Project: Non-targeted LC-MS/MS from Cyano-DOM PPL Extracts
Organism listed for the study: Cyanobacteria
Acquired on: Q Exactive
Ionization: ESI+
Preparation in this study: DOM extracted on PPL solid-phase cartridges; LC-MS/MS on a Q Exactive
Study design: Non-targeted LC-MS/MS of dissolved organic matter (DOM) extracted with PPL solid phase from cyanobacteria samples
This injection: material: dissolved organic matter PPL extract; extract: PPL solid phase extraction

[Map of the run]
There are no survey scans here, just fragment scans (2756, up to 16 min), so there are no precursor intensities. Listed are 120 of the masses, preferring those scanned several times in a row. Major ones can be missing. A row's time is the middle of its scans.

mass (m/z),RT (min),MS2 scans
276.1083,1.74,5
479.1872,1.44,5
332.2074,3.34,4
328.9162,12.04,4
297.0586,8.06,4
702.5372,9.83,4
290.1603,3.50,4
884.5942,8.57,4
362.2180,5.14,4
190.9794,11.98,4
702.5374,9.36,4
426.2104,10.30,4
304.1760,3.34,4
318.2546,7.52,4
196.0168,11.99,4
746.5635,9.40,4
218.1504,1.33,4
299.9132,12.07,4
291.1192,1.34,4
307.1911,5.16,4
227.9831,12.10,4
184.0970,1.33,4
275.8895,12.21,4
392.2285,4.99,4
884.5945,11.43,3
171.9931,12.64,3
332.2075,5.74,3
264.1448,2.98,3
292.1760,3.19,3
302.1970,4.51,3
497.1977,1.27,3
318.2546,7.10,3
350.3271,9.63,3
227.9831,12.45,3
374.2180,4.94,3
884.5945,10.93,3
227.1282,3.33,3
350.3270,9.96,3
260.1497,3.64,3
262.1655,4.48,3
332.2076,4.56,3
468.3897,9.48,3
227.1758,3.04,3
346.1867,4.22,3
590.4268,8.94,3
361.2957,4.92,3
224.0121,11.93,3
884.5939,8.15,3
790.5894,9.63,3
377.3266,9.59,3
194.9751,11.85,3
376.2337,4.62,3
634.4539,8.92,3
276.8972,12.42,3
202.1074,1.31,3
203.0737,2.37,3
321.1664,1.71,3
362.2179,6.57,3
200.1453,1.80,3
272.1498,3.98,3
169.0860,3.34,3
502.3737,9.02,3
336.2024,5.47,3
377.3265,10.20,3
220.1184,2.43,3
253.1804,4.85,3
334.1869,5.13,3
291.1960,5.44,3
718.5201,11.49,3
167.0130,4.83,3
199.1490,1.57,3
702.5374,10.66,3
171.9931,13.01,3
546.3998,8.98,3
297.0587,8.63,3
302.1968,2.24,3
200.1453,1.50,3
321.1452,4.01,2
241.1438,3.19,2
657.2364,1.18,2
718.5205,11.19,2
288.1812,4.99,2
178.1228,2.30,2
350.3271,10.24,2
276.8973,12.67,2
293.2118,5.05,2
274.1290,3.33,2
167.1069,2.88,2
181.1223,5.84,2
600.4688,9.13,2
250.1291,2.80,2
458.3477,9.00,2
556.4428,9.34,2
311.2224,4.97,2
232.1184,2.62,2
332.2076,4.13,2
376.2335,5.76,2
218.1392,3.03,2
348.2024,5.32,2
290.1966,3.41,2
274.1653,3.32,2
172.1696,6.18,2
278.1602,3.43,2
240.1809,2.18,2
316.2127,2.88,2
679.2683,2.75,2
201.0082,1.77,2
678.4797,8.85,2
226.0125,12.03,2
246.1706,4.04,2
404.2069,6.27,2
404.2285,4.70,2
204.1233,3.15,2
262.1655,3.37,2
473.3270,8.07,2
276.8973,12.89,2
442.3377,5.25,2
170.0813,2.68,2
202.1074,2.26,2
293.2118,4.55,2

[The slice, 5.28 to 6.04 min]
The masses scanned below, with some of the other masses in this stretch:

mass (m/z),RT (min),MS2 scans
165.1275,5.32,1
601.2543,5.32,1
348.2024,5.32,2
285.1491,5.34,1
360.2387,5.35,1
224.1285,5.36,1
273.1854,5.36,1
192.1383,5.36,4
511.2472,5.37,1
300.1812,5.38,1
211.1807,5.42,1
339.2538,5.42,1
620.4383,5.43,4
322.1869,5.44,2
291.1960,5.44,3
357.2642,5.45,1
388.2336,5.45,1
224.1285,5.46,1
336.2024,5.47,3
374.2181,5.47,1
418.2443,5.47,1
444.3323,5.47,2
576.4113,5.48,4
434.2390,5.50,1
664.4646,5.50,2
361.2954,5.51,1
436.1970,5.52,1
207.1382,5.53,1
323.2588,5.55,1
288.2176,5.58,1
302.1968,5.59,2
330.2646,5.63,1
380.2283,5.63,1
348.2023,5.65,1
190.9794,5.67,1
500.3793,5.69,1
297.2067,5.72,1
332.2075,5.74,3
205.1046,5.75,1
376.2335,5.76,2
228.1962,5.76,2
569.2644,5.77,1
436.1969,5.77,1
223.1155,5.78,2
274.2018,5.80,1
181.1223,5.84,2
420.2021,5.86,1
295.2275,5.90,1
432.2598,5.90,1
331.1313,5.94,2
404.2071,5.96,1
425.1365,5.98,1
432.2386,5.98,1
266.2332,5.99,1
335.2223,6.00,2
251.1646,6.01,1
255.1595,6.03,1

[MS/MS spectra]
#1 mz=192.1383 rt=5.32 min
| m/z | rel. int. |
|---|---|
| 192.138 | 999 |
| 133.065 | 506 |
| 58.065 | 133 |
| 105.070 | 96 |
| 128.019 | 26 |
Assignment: Ion formula C12H18NO+; adduct and structure open.
Peak assignments:
58.065 C3H8N+
105.070 C8H9+ (loss of C4H9NO)
133.065 C9H9O+ (loss of C3H9N)
192.138 C12H18NO+ (precursor)

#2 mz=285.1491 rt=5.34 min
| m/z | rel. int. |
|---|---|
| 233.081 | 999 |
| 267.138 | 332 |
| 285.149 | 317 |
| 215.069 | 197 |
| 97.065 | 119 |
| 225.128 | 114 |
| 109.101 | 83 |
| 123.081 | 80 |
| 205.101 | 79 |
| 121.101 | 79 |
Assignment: Ion formula C18H21O3+; adduct and structure open.

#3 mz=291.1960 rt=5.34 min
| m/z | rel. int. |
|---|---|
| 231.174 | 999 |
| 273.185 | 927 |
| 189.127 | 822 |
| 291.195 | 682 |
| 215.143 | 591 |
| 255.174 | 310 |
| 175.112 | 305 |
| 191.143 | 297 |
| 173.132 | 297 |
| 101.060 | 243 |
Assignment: Ion formula C18H27O3+; adduct and structure open.
Peak assignments:
101.060 C5H9O2+
173.132 C13H17+
175.112 C12H15O+
189.127 C13H17O+
191.143 C13H19O+
215.143 C15H19O+ (loss of C3H8O2)
231.174 C16H23O+ (loss of C2H4O2)
255.174 C18H23O+ (loss of 2 H2O)
273.185 C18H25O2+ (loss of H2O)
291.195 C18H27O3+ (precursor)

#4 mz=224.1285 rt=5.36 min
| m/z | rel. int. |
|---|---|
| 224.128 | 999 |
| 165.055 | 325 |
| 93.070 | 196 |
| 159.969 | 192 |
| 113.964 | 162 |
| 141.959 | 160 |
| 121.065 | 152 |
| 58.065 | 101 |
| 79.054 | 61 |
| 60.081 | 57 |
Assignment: Ion formula C12H18NO3+; adduct and structure open.
Peak assignments:
58.065 C3H8N+
60.081 C3H10N+
79.054 C6H7+
93.070 C7H9+
121.065 C8H9O+
165.055 C9H9O3+ (loss of C3H9N)
224.128 C12H18NO3+ (precursor)

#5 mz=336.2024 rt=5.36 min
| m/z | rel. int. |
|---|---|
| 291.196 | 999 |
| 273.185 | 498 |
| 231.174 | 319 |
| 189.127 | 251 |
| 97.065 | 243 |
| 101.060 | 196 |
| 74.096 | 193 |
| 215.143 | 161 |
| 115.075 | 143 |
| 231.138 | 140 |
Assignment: Tentative composition C15H30NO7+. A better scan would help confirm this. Some main peaks are unassigned, so the spectrum may be mixed.

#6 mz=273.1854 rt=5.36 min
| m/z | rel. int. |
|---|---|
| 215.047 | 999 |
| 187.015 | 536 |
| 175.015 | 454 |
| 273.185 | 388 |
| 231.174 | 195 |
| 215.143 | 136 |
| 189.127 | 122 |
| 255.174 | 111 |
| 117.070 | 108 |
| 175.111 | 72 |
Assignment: Ion formula C18H25O2+; adduct and structure open. Some main peaks are unassigned, so the spectrum may be mixed.

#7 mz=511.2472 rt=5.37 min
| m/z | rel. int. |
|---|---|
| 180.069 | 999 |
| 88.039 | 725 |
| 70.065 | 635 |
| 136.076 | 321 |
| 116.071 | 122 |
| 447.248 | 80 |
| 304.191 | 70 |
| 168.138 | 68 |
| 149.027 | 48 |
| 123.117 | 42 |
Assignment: Fragments with one fitting formula: 116.071 C5H10NO2+, 88.039 C3H6NO2+, 70.065 C4H8N+. Possible markers: 70.065 (proline immonium). Tentative formulas, best first: C25H39N2O7S+ 0.20; C28H35N2O7+ 0.09.

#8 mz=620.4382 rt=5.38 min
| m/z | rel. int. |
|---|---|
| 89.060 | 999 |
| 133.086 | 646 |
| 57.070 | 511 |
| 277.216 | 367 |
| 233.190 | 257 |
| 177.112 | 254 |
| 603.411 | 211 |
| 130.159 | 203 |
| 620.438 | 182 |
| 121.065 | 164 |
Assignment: Ion formula C32H62NO10+; adduct and structure open.
Peak assignments:
57.070 C4H9+
89.060 C4H9O2+
121.065 C8H9O+
133.086 C6H13O3+
177.112 C8H17O4+
233.190 C16H25O+
277.216 C18H29O2+
603.411 C32H59O10+ (loss of NH3)
620.438 C32H62NO10+ (precursor)

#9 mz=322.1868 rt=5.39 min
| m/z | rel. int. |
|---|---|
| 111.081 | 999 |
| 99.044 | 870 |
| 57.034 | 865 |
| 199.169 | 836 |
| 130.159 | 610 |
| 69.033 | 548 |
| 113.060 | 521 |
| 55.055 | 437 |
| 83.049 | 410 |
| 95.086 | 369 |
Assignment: Tentative composition C14H28NO7+.
Peak assignments:
55.055 C4H7+
57.034 C3H5O+
69.033 C4H5O+
83.049 C5H7O+
95.086 C7H11+
99.044 C5H7O2+
111.081 C7H11O+
113.060 C6H9O2+
199.169 C12H23O2+

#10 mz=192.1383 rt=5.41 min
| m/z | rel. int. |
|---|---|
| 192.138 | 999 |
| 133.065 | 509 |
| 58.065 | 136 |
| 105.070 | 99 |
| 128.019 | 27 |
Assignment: Ion formula C12H18NO+; adduct and structure open.
Peak assignments:
58.065 C3H8N+
105.070 C8H9+ (loss of C4H9NO)
133.065 C9H9O+ (loss of C3H9N)
192.138 C12H18NO+ (precursor)

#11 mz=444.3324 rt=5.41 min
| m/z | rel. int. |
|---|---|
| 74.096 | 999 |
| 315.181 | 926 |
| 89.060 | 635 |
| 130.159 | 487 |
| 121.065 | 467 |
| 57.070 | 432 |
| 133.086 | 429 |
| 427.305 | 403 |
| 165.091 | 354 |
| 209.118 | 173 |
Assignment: Ion formula C24H46NO6+; adduct and structure open.
Peak assignments:
57.070 C4H9+
121.065 C8H9O+
165.091 C10H13O2+
209.118 C12H17O3+
315.181 C16H27O6+
427.305 C24H43O6+ (loss of NH3)

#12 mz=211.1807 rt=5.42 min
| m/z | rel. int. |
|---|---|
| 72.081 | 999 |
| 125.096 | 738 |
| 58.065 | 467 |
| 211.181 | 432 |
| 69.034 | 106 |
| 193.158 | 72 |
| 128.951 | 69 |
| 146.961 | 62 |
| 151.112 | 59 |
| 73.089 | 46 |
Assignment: Tentative composition C12H23N2O+.
Peak assignments:
58.065 C3H8N+
69.034 C4H5O+
72.081 C4H10N+
125.096 C8H13O+ (loss of C4H10N2)
151.112 C10H15O+ (loss of C2H8N2)
211.181 C12H23N2O+ (precursor)

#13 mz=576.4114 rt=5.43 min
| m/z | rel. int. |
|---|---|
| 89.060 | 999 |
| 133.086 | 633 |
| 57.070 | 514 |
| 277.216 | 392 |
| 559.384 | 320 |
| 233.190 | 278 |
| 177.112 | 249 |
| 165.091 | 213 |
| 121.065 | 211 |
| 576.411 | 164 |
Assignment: Ion formula C30H58NO9+; adduct and structure open.
Peak assignments:
57.070 C4H9+
89.060 C4H9O2+
121.065 C8H9O+
133.086 C6H13O3+
165.091 C10H13O2+
177.112 C8H17O4+
233.190 C16H25O+
277.216 C18H29O2+
559.384 C30H55O9+ (loss of NH3)
576.411 C30H58NO9+ (precursor)

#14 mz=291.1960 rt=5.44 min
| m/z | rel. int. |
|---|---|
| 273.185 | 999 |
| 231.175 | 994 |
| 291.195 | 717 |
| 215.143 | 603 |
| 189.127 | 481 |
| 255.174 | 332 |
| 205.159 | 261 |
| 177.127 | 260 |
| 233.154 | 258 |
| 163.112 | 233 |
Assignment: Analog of androstanedione (CC12CCC3C(CCC4CC(=O)CCC43C)C1CCC2=O); mass difference +1.9793, +O -CH2. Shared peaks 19, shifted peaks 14. So [M+H]+ of C18H26O3. Treat the relationship as a lead only.
Peak assignments:
163.112 C11H15O+
177.127 C12H17O+
189.127 C13H17O+
215.143 C15H19O+ (loss of C3H8O2)
231.175 C16H23O+ (loss of C2H4O2)
233.154 C15H21O2+ (loss of C3H6O)
255.174 C18H23O+ (loss of 2 H2O)
273.185 C18H25O2+ (loss of H2O)
291.195 C18H27O3+ (precursor)

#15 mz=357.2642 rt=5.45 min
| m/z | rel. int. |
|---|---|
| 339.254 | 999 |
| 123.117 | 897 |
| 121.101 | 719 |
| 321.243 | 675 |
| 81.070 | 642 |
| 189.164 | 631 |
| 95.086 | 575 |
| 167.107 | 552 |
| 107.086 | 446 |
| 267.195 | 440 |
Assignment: C20H37O5+; most likely C20H36O5 as [M+H]+. No structure assigned.
Peak assignments:
81.070 C6H9+
95.086 C7H11+
107.086 C8H11+
121.101 C9H13+
123.117 C9H15+
167.107 C10H15O2+
189.164 C14H21+
267.195 C16H27O3+ (loss of C4H10O2)
321.243 C20H33O3+ (loss of 2 H2O)
339.254 C20H35O4+ (loss of H2O)

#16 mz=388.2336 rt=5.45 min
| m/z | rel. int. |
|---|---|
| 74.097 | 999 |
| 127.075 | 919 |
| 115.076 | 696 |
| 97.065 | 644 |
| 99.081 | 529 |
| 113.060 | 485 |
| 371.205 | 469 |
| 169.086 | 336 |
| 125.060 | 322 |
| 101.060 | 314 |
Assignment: Ion formula C19H34NO7+; adduct and structure open.
Peak assignments:
97.065 C6H9O+
99.081 C6H11O+
101.060 C5H9O2+
113.060 C6H9O2+
115.076 C6H11O2+
125.060 C7H9O2+
127.075 C7H11O2+
169.086 C9H13O3+
371.205 C19H31O7+ (loss of NH3)

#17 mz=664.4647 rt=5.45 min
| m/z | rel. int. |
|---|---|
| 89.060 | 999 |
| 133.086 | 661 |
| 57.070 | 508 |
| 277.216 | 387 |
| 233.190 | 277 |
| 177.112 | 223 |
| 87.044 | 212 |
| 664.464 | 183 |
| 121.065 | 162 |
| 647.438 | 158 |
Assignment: Ion formula C34H66NO11+; adduct and structure open.
Peak assignments:
57.070 C4H9+
87.044 C4H7O2+
89.060 C4H9O2+
121.065 C8H9O+
133.086 C6H13O3+
177.112 C8H17O4+
233.190 C16H25O+
277.216 C18H29O2+
647.438 C34H63O11+ (loss of NH3)
664.464 C34H66NO11+ (precursor)

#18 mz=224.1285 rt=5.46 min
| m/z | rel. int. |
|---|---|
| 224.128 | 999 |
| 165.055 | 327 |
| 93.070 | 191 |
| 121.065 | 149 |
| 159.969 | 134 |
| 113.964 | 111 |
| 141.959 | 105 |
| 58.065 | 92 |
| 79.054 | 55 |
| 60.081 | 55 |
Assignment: Ion formula C12H18NO3+; adduct and structure open.
Peak assignments:
58.065 C3H8N+
60.081 C3H10N+
79.054 C6H7+
93.070 C7H9+
121.065 C8H9O+
165.055 C9H9O3+ (loss of C3H9N)
224.128 C12H18NO3+ (precursor)

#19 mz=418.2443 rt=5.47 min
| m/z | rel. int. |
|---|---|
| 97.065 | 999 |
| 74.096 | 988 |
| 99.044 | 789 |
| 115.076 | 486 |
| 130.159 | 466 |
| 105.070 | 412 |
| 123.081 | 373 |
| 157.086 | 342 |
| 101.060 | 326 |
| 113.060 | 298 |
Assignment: Tentative composition C20H36NO8+.
Peak assignments:
97.065 C6H9O+
99.044 C5H7O2+
101.060 C5H9O2+
105.070 C8H9+
113.060 C6H9O2+
115.076 C6H11O2+
123.081 C8H11O+
157.086 C8H13O3+

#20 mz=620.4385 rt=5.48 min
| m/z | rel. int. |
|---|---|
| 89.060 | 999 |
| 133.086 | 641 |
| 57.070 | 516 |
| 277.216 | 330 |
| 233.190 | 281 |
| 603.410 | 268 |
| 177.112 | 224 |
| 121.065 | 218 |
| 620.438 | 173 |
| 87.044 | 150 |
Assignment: Ion formula C32H62NO10+; adduct and structure open.
Peak assignments:
57.070 C4H9+
87.044 C4H7O2+
89.060 C4H9O2+
121.065 C8H9O+
133.086 C6H13O3+
177.112 C8H17O4+
233.190 C16H25O+
277.216 C18H29O2+
603.410 C32H59O10+ (loss of NH3)
620.438 C32H62NO10+ (precursor)

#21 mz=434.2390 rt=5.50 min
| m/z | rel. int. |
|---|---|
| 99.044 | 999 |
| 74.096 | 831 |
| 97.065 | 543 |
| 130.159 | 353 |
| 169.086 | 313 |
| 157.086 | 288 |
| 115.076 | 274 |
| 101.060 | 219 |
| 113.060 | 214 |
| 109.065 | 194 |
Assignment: Tentative composition C20H36NO9+.
Peak assignments:
97.065 C6H9O+
99.044 C5H7O2+
101.060 C5H9O2+
109.065 C7H9O+
113.060 C6H9O2+
115.076 C6H11O2+
157.086 C8H13O3+
169.086 C9H13O3+

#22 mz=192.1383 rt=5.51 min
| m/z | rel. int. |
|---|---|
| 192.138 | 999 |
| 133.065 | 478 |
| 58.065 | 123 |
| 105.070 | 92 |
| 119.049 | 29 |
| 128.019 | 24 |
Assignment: Ion formula C12H18NO+; adduct and structure open.
Peak assignments:
58.065 C3H8N+
105.070 C8H9+ (loss of C4H9NO)
119.049 C8H7O+ (loss of C4H11N)
133.065 C9H9O+ (loss of C3H9N)
192.138 C12H18NO+ (precursor)

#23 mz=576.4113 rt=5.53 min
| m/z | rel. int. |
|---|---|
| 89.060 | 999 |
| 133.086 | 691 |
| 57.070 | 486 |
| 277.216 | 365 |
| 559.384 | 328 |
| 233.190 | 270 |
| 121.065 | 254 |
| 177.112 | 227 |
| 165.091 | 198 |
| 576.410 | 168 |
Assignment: Ion formula C30H58NO9+; adduct and structure open.
Peak assignments:
57.070 C4H9+
89.060 C4H9O2+
121.065 C8H9O+
133.086 C6H13O3+
165.091 C10H13O2+
177.112 C8H17O4+
233.190 C16H25O+
277.216 C18H29O2+
559.384 C30H55O9+ (loss of NH3)
576.410 C30H58NO9+ (precursor)

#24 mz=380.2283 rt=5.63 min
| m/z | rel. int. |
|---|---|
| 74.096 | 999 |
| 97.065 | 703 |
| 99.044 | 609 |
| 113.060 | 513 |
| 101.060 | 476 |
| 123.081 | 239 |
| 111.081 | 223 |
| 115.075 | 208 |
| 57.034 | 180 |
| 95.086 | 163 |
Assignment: Ion formula C17H34NO8+; adduct and structure open.
Peak assignments:
57.034 C3H5O+
95.086 C7H11+
97.065 C6H9O+
99.044 C5H7O2+
101.060 C5H9O2+
111.081 C7H11O+
113.060 C6H9O2+
115.075 C6H11O2+
123.081 C8H11O+

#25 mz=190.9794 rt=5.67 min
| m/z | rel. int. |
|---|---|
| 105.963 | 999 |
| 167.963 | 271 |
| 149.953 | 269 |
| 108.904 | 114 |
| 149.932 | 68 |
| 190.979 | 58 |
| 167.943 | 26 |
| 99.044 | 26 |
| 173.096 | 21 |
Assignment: Reads as inorganic or metal-containing ion.

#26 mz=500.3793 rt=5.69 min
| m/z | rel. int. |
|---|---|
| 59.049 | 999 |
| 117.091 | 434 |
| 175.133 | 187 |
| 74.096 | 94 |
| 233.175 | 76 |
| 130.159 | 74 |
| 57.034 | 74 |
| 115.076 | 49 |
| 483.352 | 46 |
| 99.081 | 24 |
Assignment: [M+NH4]+ of C24H50O9, probably PPG (8), CC(O)COC(C)COC(C)COC(C)COC(C)COC(C)COC(C)COC(C)CO. Class: Organooxygen compounds.
Ranked candidates for C24H50O9 [M+NH4]+:
PPG (8), CC(O)COC(C)COC(C)COC(C)COC(C)COC(C)COC(C)COC(C)CO 0.72
CC(O)COC(C)COC(C)COC(C)COCC(C)OCC(C)OCC(C)OCC(C)O 0.06
other 0.22
Peak assignments:
57.034 C3H5O+
59.049 C3H7O+
115.076 C6H11O2+
117.091 C6H13O2+
175.133 C9H19O3+
233.175 C12H25O4+
483.352 C24H51O9+ (loss of NH3)

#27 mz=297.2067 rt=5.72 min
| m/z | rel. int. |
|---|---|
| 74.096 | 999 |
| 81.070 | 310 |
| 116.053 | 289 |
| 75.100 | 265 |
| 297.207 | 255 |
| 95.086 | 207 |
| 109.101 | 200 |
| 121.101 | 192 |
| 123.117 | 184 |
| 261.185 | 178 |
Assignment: Ion formula C17H29O4+; adduct and structure open. A better scan would help confirm this.
Peak assignments:
81.070 C6H9+
95.086 C7H11+
109.101 C8H13+
121.101 C9H13+
123.117 C9H15+
261.185 C17H25O2+ (loss of 2 H2O)
297.207 C17H29O4+ (precursor)

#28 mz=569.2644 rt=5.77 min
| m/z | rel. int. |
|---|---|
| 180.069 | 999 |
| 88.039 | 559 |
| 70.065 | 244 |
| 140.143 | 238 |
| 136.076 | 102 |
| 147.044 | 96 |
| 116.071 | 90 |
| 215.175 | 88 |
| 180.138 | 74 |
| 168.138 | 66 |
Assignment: Fragments with one fitting formula: 140.143 C9H18N+, 116.071 C5H10NO2+, 88.039 C3H6NO2+, 70.065 C4H8N+. Possible markers: 70.065 (proline immonium).

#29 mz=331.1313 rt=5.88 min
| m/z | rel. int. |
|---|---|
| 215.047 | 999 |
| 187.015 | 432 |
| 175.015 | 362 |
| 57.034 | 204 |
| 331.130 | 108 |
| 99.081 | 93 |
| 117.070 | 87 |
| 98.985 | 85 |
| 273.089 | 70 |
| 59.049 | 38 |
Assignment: Tentative composition C15H24O6P+.
Peak assignments:
57.034 C3H5O+
98.985 H4O4P+
99.081 C6H11O+
117.070 C9H9+
175.015 C6H8O4P+
187.015 C7H8O4P+
215.047 C9H12O4P+
273.089 C12H18O5P+ (loss of C3H6O)
331.130 C15H24O6P+ (precursor)

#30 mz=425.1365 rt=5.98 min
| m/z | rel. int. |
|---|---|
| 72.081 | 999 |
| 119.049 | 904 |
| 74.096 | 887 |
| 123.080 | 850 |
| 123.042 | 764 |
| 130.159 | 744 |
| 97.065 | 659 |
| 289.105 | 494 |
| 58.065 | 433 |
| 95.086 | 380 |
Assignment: Tentative composition C22H26KO6+. This ion alone may not settle the call.

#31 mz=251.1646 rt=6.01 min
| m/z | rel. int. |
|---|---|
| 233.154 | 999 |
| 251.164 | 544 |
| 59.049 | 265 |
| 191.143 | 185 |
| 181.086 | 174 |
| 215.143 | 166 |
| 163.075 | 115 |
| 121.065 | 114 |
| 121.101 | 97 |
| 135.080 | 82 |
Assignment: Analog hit: 2-(7-hydroxy-6-methyloctyl)-2H-furan-5-one | CC(O)C(C)CCCCCC1C=CC(=O)O1 | [M+H-H2O]+ | delta +42.0106 | +C2H2O. (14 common, 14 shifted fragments) Ion formula C15H23O3+. Treat the relationship as a lead only.
Peak assignments:
59.049 C3H7O+
121.065 C8H9O+
121.101 C9H13+
135.080 C9H11O+
163.075 C10H11O2+ (loss of C5H12O)
181.086 C10H13O3+ (loss of C5H10)
191.143 C13H19O+ (loss of C2H4O2)
215.143 C15H19O+ (loss of 2 H2O)
233.154 C15H21O2+ (loss of H2O)
251.164 C15H23O3+ (precursor)

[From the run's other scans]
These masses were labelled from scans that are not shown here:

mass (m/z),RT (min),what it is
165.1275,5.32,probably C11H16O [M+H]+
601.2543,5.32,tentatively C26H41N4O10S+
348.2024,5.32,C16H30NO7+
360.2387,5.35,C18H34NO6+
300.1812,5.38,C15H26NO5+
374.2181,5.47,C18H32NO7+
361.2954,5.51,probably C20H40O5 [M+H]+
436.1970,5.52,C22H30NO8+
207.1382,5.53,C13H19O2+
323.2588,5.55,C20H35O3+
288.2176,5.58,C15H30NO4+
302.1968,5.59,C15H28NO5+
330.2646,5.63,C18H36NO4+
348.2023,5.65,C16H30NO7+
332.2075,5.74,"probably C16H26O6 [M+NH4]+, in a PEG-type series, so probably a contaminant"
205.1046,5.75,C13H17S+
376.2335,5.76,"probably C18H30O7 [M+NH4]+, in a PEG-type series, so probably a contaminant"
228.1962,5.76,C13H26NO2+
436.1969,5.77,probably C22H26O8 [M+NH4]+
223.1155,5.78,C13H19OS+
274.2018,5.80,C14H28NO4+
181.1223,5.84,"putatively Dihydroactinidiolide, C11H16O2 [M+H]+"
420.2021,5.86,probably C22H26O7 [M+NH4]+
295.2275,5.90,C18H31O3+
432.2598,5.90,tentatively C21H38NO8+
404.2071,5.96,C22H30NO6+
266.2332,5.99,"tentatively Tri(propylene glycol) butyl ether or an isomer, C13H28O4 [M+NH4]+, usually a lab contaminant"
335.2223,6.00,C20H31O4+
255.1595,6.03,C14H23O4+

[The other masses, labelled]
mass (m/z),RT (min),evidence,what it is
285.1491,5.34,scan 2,probably C18H21O3+
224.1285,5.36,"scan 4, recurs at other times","C12H18NO3+ (perhaps background, or a peak's tail)"
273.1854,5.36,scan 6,probably C18H25O2+ (the spectrum may be mixed)
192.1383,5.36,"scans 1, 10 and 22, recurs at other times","C12H18NO+ (perhaps background, or a peak's tail)"
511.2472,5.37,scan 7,unknown
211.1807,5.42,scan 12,tentatively C12H23N2O+
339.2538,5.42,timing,probably [M+H-H2O]+ of the molecule that gives 357.2642 (C20H36O5)
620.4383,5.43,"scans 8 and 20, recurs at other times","C32H62NO10+ (perhaps background, or a peak's tail)"
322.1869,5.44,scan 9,tentatively C14H28NO7+
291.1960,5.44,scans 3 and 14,probably C18H26O3 [M+H]+
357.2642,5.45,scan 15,probably C20H36O5 [M+H]+
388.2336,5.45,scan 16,C19H34NO7+
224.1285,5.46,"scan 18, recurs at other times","C12H18NO3+ (perhaps background, or a peak's tail)"
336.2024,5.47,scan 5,tentatively C15H30NO7+ (the spectrum may be mixed)
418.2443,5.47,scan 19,tentatively C20H36NO8+
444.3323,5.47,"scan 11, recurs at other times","C24H46NO6+ (perhaps background, or a peak's tail)"
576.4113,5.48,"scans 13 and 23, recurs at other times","C30H58NO9+ (perhaps background, or a peak's tail)"
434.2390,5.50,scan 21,tentatively C20H36NO9+
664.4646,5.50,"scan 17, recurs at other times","C34H66NO11+ (perhaps background, or a peak's tail)"
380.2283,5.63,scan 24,C17H34NO8+
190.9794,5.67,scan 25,probably an inorganic or metal-containing ion
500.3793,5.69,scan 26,"likely PPG (8), C24H50O9 [M+NH4]+, usually a lab contaminant"
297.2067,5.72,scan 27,probably C17H29O4+
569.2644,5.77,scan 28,unknown
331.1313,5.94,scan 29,tentatively C15H24O6P+
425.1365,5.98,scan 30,tentatively C22H26KO6+
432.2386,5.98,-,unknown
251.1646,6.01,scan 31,C15H23O3+

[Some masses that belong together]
- At 5.45 min, 2 masses probably come from one molecule, C20H36O5: 357.2642 [M+H]+ and 339.2538 [M+H-H2O]+.